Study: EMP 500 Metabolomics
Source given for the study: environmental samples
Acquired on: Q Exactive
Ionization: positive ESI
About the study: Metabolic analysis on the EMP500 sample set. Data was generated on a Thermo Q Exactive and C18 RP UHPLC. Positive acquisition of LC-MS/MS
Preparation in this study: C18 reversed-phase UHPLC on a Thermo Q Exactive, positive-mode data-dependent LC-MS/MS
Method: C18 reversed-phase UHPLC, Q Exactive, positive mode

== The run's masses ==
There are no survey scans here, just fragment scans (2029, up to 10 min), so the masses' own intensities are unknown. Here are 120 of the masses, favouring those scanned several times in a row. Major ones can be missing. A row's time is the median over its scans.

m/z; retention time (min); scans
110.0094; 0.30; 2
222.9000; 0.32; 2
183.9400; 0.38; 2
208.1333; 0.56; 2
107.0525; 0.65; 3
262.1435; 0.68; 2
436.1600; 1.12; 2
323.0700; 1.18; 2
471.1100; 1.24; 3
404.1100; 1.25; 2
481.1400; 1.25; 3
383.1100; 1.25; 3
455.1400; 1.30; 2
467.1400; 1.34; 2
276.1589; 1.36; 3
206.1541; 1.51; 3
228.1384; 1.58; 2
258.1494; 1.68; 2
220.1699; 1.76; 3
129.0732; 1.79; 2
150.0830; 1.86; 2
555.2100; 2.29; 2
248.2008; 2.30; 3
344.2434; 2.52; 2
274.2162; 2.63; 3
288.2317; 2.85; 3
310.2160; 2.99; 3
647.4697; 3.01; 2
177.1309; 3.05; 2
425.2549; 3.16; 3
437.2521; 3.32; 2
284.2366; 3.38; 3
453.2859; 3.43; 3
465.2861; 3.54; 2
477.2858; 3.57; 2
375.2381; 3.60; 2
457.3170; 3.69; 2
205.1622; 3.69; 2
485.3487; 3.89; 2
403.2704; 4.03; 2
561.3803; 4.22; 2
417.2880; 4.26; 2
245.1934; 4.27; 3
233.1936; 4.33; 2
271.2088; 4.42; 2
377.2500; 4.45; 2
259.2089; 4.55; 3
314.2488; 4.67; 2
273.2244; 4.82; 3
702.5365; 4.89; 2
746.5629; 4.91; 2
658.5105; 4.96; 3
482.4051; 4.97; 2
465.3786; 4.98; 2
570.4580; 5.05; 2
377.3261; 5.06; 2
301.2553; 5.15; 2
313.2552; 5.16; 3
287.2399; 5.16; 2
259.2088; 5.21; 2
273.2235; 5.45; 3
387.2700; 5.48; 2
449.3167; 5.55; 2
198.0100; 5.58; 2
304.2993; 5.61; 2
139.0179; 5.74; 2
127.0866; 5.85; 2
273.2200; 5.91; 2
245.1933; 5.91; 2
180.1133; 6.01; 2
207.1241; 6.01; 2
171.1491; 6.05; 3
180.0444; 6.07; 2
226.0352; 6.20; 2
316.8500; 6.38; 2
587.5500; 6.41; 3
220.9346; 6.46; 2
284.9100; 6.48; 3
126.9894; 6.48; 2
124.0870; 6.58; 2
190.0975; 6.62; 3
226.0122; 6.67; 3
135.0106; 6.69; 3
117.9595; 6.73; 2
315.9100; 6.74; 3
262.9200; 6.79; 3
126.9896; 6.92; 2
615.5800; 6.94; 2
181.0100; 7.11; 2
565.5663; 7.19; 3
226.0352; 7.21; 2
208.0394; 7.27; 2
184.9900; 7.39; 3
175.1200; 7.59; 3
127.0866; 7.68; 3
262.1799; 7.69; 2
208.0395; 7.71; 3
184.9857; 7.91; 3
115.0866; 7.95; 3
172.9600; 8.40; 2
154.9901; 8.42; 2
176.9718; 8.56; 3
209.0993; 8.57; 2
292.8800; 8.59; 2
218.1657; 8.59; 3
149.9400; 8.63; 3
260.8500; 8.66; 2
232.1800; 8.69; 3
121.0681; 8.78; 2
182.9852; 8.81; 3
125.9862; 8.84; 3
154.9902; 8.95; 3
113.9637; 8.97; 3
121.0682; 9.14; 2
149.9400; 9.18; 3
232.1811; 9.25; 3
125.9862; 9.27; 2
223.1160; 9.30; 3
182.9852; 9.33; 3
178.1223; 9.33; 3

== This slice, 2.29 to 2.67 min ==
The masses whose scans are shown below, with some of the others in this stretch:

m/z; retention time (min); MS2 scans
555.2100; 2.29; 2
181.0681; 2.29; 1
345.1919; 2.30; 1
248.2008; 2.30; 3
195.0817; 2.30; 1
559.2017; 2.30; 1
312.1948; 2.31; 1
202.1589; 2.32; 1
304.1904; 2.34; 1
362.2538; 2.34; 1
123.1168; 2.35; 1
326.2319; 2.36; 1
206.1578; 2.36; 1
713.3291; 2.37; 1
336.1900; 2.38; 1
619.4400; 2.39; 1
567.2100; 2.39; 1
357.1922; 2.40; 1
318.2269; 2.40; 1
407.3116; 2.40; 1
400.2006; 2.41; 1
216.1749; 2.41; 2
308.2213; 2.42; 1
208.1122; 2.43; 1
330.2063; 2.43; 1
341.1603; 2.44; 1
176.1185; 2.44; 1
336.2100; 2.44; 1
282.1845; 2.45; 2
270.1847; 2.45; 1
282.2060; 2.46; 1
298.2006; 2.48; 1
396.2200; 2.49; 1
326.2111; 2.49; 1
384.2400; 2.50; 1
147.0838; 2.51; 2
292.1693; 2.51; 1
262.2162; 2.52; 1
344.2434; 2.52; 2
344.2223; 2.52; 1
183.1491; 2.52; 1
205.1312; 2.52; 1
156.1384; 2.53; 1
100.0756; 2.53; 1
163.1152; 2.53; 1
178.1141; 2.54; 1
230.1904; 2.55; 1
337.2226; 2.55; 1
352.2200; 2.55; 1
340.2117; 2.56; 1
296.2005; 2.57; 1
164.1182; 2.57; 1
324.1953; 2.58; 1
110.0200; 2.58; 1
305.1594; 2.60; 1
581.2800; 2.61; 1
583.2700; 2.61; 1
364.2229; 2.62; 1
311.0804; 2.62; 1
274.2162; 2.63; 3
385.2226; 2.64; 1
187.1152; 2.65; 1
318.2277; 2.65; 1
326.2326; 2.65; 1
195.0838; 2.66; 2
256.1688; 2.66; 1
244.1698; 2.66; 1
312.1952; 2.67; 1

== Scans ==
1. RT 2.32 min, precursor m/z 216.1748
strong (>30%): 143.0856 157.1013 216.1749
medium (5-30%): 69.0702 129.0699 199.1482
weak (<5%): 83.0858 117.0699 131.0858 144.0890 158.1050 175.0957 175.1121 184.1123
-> Ion formula C15H22N+; adduct and structure open.
Assigned peaks: 216.1749: C15H22N+ (precursor); 199.1482: C15H19+; 157.1013: C12H13+; 143.0856: C11H11+; 129.0699: C10H9+; 117.0699: C9H9+; 69.0702: C5H9+

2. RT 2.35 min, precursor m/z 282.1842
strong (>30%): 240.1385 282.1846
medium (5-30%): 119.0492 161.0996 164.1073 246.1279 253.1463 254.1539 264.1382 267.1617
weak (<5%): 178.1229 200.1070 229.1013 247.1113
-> Best ion formula, uncertain: C19H24NO+. This scan alone may not settle the call.
Assigned peaks: 282.1846: C19H24NO+ (precursor); 267.1617: C18H21NO+•; 254.1539: C17H20NO+; 253.1463: C17H19NO+•; 240.1385: C16H18NO+; 200.1070: C13H14NO+; 178.1229: C11H16NO+; 164.1073: C10H14NO+; 119.0492: C8H7O+

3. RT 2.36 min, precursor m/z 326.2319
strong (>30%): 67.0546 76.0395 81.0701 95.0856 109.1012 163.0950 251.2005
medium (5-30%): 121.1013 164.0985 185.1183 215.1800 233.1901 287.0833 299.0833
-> A weak lead: FA 16:2;O amide of glycine, C18H31NO4, [M+H]+.
Assigned peaks: 251.2005: C16H27O2+; 233.1901: C16H25O+; 215.1800: C16H23+; 185.1183: C10H17O3+; 121.1013: C9H13+; 109.1012: C8H13+; 95.0856: C7H11+; 81.0701: C6H9+; 76.0395: C2H6NO2+; 67.0546: C5H7+

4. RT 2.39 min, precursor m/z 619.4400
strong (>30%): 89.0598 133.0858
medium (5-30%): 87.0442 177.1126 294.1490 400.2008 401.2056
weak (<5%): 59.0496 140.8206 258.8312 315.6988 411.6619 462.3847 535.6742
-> Low-mass fragments fit 89.0598 C4H9O2+, 87.0442 C4H7O2+. No formula scored well. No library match.

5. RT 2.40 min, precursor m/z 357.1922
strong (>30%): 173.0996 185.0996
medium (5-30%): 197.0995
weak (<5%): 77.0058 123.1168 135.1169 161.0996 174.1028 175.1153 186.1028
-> Tentative formulas, best first: C19H33O2S2+ 0.33. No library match.

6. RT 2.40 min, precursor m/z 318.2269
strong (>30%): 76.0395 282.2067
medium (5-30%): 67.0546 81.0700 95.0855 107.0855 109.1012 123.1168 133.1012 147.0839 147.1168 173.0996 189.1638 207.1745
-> Ion C16H32NO5+, likely [M+H]+ of C16H31NO5; structure open. Class: Carboxylic acids and derivatives.
Assigned peaks: 282.2067: C16H28NO3+; 207.1745: C14H23O+; 189.1638: C14H21+; 147.1168: C11H15+; 133.1012: C10H13+; 123.1168: C9H15+; 109.1012: C8H13+; 107.0855: C8H11+; 95.0855: C7H11+; 81.0700: C6H9+; 76.0395: C2H6NO2+; 67.0546: C5H7+

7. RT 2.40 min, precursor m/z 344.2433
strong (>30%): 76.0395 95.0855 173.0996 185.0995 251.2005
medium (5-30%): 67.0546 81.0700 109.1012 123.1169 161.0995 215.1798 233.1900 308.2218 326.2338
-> Ion C18H34NO5+, likely [M+H]+ of C18H33NO5; structure open. Class: Carboxylic acids and derivatives.
Assigned peaks: 326.2338: C18H32NO4+; 308.2218: C18H30NO3+; 251.2005: C16H27O2+; 233.1900: C16H25O+; 215.1798: C16H23+; 123.1169: C9H15+; 109.1012: C8H13+; 95.0855: C7H11+; 81.0700: C6H9+; 76.0395: C2H6NO2+; 67.0546: C5H7+
Structure candidates for C18H33NO5 [M+H]+, most likely first: O=C(O)CNC(=O)CCCCCCCCC(=O)CCCCCCO (in silico) (0.09); 16-(carboxymethylamino)-16-oxohexadecanoic acid, O=C(O)CCCCCCCCCCCCCCC(=O)NCC(=O)O (in silico) (0.03); not listed (0.88)

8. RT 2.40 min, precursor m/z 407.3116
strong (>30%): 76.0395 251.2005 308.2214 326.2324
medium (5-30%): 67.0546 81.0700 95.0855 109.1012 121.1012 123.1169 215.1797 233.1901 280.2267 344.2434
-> Best ion formula, uncertain: C20H43N2O6+.
Assigned peaks: 344.2434: C18H34NO5+; 326.2324: C18H32NO4+; 308.2214: C18H30NO3+; 280.2267: C17H30NO2+; 215.1797: C16H23+; 123.1169: C9H15+; 121.1012: C9H13+; 109.1012: C8H13+; 95.0855: C7H11+; 81.0700: C6H9+; 76.0395: C2H6NO2+; 67.0546: C5H7+
Structure candidates for C20H39NO6 [M+NH4]+, most likely first: O=C(O)CCCNC(=O)CCCCCCCC(O)C(O)CCCCCCO (in silico) (0.09); O=C(O)CNC(=O)CCCCCCCC(O)C(O)CCCCCCCCO (in silico) (0.04); not listed (0.87)

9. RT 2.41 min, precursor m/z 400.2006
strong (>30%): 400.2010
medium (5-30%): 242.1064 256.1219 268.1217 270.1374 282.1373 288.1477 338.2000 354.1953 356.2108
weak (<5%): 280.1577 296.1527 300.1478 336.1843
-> Reads as metal adduct ion.

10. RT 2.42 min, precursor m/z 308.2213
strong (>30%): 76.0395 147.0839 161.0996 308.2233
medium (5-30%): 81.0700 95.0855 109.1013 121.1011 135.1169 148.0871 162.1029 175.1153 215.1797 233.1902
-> Comes out with scan 3, and the two masses fit one molecule, C18H31NO4, as [M+H]+ there and [M+H-H2O]+ here. The ion is then C18H30NO3+.

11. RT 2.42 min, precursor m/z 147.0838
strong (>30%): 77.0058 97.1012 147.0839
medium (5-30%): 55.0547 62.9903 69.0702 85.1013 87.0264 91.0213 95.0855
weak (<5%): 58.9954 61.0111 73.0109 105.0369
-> Ion C7H15OS+, likely [M+H]+ of C7H14OS; structure open.
Assigned peaks: 147.0839: C7H15OS+ (precursor); 105.0369: C4H9OS+; 97.1012: C7H13+; 95.0855: C7H11+; 91.0213: C3H7OS+; 87.0264: C4H7S+; 85.1013: C6H13+; 77.0058: C2H5OS+; 73.0109: C3H5S+; 69.0702: C5H9+; 62.9903: CH3OS+; 61.0111: C2H5S+; 58.9954: C2H3S+; 55.0547: C4H7+

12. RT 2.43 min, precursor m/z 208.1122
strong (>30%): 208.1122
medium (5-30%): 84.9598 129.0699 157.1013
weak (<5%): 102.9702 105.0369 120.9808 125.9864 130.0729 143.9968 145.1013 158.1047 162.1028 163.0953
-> Low-mass fragments fit 129.0699 C10H9+. No formula scored well. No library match.

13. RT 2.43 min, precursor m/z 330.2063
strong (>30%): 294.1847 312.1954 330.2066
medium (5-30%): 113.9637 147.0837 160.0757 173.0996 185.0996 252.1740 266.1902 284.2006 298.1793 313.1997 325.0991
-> Ion C20H28NO3+, likely [M+H]+ of C20H27NO3; structure open.
Assigned peaks: 330.2066: C20H28NO3+ (precursor); 312.1954: C20H26NO2+; 298.1793: C19H24NO2+; 294.1847: C20H24NO+; 284.2006: C19H26NO+; 266.1902: C19H24N+; 252.1740: C18H22N+; 160.0757: C10H10NO+

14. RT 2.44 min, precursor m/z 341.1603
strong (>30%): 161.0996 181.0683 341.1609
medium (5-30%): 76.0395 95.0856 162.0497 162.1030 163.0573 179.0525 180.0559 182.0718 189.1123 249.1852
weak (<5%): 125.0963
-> Low-mass fragments fit 95.0856 C7H11+, 76.0395 C2H6NO2+. No formula scored well. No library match.

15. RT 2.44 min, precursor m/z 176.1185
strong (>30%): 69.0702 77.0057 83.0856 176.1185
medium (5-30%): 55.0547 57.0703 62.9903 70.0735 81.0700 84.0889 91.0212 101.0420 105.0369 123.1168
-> Ion C9H19OS+, likely [M+H]+ of C9H18OS; structure open. What was isolated is the M+1 isotope of that ion.

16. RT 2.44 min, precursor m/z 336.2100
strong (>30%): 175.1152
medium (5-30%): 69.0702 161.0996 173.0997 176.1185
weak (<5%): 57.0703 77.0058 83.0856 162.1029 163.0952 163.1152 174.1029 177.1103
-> Low-mass fragments fit 69.0702 C5H9+. Tentative formulas, best first: C18H30N3OS+ 0.38. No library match.

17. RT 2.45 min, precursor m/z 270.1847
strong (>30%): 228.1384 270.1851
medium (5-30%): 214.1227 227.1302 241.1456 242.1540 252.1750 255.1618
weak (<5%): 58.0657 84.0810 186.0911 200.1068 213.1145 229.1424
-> Ion formula C18H24NO+; adduct and structure open.
Assigned peaks: 270.1851: C18H24NO+ (precursor); 255.1618: C17H21NO+•; 252.1750: C18H22N+; 242.1540: C16H20NO+; 241.1456: C16H19NO+•; 228.1384: C15H18NO+; 227.1302: C15H17NO+•; 214.1227: C14H16NO+; 213.1145: C14H15NO+•; 200.1068: C13H14NO+; 186.0911: C12H12NO+; 84.0810: C5H10N+; 58.0657: C3H8N+

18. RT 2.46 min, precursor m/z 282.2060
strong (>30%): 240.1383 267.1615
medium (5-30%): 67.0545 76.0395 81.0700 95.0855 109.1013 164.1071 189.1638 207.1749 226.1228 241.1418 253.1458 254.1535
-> Best ion formula, uncertain: C16H28NO3+.

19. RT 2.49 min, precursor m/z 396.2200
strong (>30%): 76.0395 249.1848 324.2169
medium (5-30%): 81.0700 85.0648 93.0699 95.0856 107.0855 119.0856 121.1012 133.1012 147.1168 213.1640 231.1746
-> Best ion formula, uncertain: C21H34NO4S+.
Assigned peaks: 324.2169: C18H30NO4+; 249.1848: C16H25O2+; 231.1746: C16H23O+; 213.1640: C16H21+; 147.1168: C11H15+; 133.1012: C10H13+; 121.1012: C9H13+; 119.0856: C9H11+; 107.0855: C8H11+; 95.0856: C7H11+; 93.0699: C7H9+; 85.0648: C5H9O+; 81.0700: C6H9+; 76.0395: C2H6NO2+

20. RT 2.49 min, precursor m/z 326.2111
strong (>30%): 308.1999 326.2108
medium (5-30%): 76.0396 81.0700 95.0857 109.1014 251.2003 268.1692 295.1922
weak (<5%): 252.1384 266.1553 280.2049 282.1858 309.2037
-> Ion formula C21H28NO2+; adduct and structure open.
Assigned peaks: 326.2108: C21H28NO2+ (precursor); 308.1999: C21H26NO+; 295.1922: C20H25NO+•; 282.1858: C19H24NO+; 280.2049: C20H26N+; 268.1692: C18H22NO+; 266.1553: C18H20NO+; 252.1384: C17H18NO+; 109.1014: C8H13+; 95.0857: C7H11+; 81.0700: C6H9+; 76.0396: C2H6NO2+

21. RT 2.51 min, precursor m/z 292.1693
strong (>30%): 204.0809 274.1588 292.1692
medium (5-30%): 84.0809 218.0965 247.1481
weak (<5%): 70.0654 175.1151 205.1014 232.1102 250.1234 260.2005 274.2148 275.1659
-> Ion C20H22NO+, likely [M+H]+ of C20H21NO; structure open.
Assigned peaks: 292.1692: C20H22NO+ (precursor); 274.1588: C20H20N+; 250.1234: C17H16NO+; 247.1481: C19H19+; 218.0965: C16H12N+; 205.1014: C16H13+; 204.0809: C15H10N+; 84.0809: C5H10N+; 70.0654: C4H8N+
Structure candidates for C20H21NO [M+H]+, most likely first: Butinoline, OC(C#CCN1CCCC1)(c1ccccc1)c1ccccc1 (0.50); not listed (0.50)

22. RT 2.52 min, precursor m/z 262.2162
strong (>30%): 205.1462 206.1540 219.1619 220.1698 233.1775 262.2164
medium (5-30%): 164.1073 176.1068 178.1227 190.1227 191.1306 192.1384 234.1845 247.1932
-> Ion formula C17H28NO+; adduct and structure open.
Assigned peaks: 262.2164: C17H28NO+ (precursor); 247.1932: C16H25NO+•; 234.1845: C15H24NO+; 233.1775: C15H23NO+•; 220.1698: C14H22NO+; 219.1619: C14H21NO+•; 206.1540: C13H20NO+; 205.1462: C13H19NO+•; 192.1384: C12H18NO+; 191.1306: C12H17NO+•; 190.1227: C12H16NO+; 178.1227: C11H16NO+; 176.1068: C11H14NO+; 164.1073: C10H14NO+

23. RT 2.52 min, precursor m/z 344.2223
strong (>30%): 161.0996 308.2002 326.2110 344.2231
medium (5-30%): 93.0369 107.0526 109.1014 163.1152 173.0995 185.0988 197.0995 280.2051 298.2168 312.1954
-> Ion C21H30NO3+, likely [M+H]+ of C21H29NO3; structure open.
Assigned peaks: 344.2231: C21H30NO3+ (precursor); 326.2110: C21H28NO2+; 312.1954: C20H26NO2+; 308.2002: C21H26NO+; 298.2168: C20H28NO+; 280.2051: C20H26N+; 109.1014: C8H13+

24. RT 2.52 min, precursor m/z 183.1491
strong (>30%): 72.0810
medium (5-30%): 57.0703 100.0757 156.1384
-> Ion formula C10H19N2O+; adduct and structure open.
Assigned peaks: 156.1384: C9H18NO+; 100.0757: C5H10NO+; 72.0810: C4H10N+; 57.0703: C4H9+

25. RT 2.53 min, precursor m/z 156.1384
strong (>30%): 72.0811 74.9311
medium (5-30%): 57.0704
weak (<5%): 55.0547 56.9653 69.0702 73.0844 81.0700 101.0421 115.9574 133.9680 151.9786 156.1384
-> Ion formula C9H18NO+; adduct and structure open.
Assigned peaks: 156.1384: C9H18NO+ (precursor); 72.0811: C4H10N+; 57.0704: C4H9+
Structure candidates, most likely first: Imagabalin, CCCC(C)CC(N)CC(=O)O as [M+H-H2O]+ (0.25); 3-methyl-N-(2-methylprop-2-enyl)butanamide, C=C(C)CNC(=O)CC(C)C as [M+H]+ (0.05); not listed (0.70)

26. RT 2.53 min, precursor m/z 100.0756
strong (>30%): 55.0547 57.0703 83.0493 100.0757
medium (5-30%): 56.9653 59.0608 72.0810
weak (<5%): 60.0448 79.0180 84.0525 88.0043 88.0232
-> Ion formula C5H10NO+; adduct and structure open.
Assigned peaks: 100.0757: C5H10NO+ (precursor); 83.0493: C5H7O+; 72.0810: C4H10N+; 57.0703: C4H9+; 55.0547: C4H7+

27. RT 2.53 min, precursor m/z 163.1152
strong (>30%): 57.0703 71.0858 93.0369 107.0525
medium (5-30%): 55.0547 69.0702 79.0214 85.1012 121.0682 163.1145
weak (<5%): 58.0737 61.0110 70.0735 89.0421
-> Ion C8H19OS+, likely [M+H]+ of C8H18OS; structure open.
Assigned peaks: 163.1145: C8H19OS+ (precursor); 121.0682: C5H13OS+; 107.0525: C4H11OS+; 93.0369: C3H9OS+; 85.1012: C6H13+; 79.0214: C2H7OS+; 71.0858: C5H11+; 69.0702: C5H9+; 57.0703: C4H9+; 55.0547: C4H7+

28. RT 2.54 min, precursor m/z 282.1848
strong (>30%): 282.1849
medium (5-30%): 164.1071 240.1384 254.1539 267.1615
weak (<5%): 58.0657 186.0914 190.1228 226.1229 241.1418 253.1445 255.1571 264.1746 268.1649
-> Ion formula C19H24NO+; adduct and structure open.
Assigned peaks: 282.1849: C19H24NO+ (precursor); 267.1615: C18H21NO+•; 264.1746: C19H22N+; 254.1539: C17H20NO+; 240.1384: C16H18NO+; 226.1229: C15H16NO+; 190.1228: C12H16NO+; 186.0914: C12H12NO+; 164.1071: C10H14NO+; 58.0657: C3H8N+

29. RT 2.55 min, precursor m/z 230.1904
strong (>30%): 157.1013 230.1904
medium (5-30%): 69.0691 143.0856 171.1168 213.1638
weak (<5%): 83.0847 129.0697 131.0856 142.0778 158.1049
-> Ion formula C16H24N+; adduct and structure open.
Assigned peaks: 230.1904: C16H24N+ (precursor); 213.1638: C16H21+; 171.1168: C13H15+; 157.1013: C12H13+; 143.0856: C11H11+; 131.0856: C10H11+; 69.0691: C5H9+

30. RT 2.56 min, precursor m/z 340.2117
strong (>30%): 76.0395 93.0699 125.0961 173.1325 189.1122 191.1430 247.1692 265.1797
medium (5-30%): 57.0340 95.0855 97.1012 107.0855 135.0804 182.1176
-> Ion formula C18H30NO5+; adduct and structure open. Class: Carboxylic acids and derivatives.
Assigned peaks: 265.1797: C16H25O3+; 247.1692: C16H23O2+; 191.1430: C13H19O+; 189.1122: C9H17O4+; 182.1176: C10H16NO2+; 173.1325: C13H17+; 135.0804: C9H11O+; 125.0961: C8H13O+; 107.0855: C8H11+; 97.1012: C7H13+; 95.0855: C7H11+; 93.0699: C7H9+; 76.0395: C2H6NO2+; 57.0340: C3H5O+

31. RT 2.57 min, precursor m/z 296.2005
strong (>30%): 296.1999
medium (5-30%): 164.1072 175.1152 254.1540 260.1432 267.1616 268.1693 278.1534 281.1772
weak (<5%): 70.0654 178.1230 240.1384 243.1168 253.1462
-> Ion formula C20H26NO+; adduct and structure open.
Assigned peaks: 296.1999: C20H26NO+ (precursor); 281.1772: C19H23NO+•; 268.1693: C18H22NO+; 267.1616: C18H21NO+•; 254.1540: C17H20NO+; 253.1462: C17H19NO+•; 240.1384: C16H18NO+; 178.1230: C11H16NO+; 164.1072: C10H14NO+; 70.0654: C4H8N+

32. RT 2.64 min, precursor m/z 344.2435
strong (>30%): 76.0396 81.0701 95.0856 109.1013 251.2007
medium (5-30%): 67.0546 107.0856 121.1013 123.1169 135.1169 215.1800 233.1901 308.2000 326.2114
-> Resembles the [M+H]+ spectrum of 3-hydroxyhexadecanoyl glycine (CCCCCCCCCCCCCC(O)CC(=O)NCC(=O)O, m/z 330.2639); the precursor differs by +O -H2. Ion C18H34NO5+, neutral C18H33NO5. The link is tentative.
Assigned peaks: 251.2007: C16H27O2+; 233.1901: C16H25O+; 135.1169: C10H15+; 123.1169: C9H15+; 121.1013: C9H13+; 109.1013: C8H13+; 107.0856: C8H11+; 95.0856: C7H11+; 81.0701: C6H9+; 76.0396: C2H6NO2+; 67.0546: C5H7+

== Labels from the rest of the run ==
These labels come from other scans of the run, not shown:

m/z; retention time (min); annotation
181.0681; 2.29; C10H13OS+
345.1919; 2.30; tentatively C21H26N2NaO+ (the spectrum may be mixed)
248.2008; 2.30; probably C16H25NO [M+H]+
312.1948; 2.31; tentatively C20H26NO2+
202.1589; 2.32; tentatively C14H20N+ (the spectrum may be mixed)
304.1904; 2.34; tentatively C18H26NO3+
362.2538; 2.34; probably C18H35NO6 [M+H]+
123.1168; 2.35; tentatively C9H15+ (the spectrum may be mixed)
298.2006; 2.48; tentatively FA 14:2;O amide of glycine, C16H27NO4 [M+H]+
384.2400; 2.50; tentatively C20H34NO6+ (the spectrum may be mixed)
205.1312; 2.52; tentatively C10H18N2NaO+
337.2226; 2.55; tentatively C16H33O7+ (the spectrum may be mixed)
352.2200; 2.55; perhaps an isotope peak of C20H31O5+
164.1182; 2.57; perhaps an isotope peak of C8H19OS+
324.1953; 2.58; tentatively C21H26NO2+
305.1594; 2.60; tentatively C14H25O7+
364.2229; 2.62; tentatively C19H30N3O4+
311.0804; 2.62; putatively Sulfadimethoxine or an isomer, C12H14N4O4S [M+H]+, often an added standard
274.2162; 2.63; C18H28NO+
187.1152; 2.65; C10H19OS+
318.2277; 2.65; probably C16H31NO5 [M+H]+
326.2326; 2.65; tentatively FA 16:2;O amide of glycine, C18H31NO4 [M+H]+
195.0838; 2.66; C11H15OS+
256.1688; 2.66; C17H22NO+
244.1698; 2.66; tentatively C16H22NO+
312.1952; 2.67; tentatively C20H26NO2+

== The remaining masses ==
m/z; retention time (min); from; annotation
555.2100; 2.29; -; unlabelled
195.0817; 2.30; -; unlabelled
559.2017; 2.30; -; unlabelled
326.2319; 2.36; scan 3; tentatively FA 16:2;O amide of glycine, C18H31NO4 [M+H]+
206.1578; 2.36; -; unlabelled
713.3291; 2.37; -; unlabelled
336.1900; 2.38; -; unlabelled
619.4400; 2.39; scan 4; unlabelled
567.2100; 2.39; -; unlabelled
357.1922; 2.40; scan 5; unlabelled
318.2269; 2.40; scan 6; probably C16H31NO5 [M+H]+
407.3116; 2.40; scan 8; tentatively C20H43N2O6+
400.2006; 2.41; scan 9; probably a metal adduct ion
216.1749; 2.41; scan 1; C15H22N+
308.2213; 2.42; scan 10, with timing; probably [M+H-H2O]+ of the molecule that gives 326.2319 (tentatively FA 16:2;O amide of glycine)
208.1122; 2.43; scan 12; unlabelled
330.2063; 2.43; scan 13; probably C20H27NO3 [M+H]+
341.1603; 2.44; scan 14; unlabelled
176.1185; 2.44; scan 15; perhaps an isotope peak of C9H19OS+
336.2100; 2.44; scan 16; unlabelled
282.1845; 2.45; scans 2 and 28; tentatively C19H24NO+
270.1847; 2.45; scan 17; C18H24NO+
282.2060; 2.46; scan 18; tentatively C16H28NO3+
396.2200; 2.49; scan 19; tentatively C21H34NO4S+
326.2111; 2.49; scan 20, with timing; probably [M+H-H2O]+ of the molecule that gives 344.2223 (C21H29NO3)
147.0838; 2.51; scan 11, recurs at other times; probably C7H14OS [M+H]+ (perhaps background, or a peak's tail)
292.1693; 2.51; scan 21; probably C20H21NO [M+H]+
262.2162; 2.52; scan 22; C17H28NO+
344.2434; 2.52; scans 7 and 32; probably C18H33NO5 [M+H]+
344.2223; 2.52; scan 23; probably C21H29NO3 [M+H]+
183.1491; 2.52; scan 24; C10H19N2O+
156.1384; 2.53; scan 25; C9H18NO+
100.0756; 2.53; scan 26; C5H10NO+
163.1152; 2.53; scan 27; probably C8H18OS [M+H]+
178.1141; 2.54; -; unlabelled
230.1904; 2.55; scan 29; C16H24N+
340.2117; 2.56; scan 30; C18H30NO5+
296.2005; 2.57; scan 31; C20H26NO+
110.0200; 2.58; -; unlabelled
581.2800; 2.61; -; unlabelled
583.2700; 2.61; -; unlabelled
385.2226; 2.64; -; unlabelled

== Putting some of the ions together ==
- At 2.36 min, 2 masses probably come from one molecule, tentatively FA 16:2;O amide of glycine (C18H31NO4): 326.2319 [M+H]+ and 308.2213 [M+H-H2O]+.
- At 2.52 min, 2 masses probably come from one molecule, C21H29NO3: 344.2223 [M+H]+ and 326.2111 [M+H-H2O]+.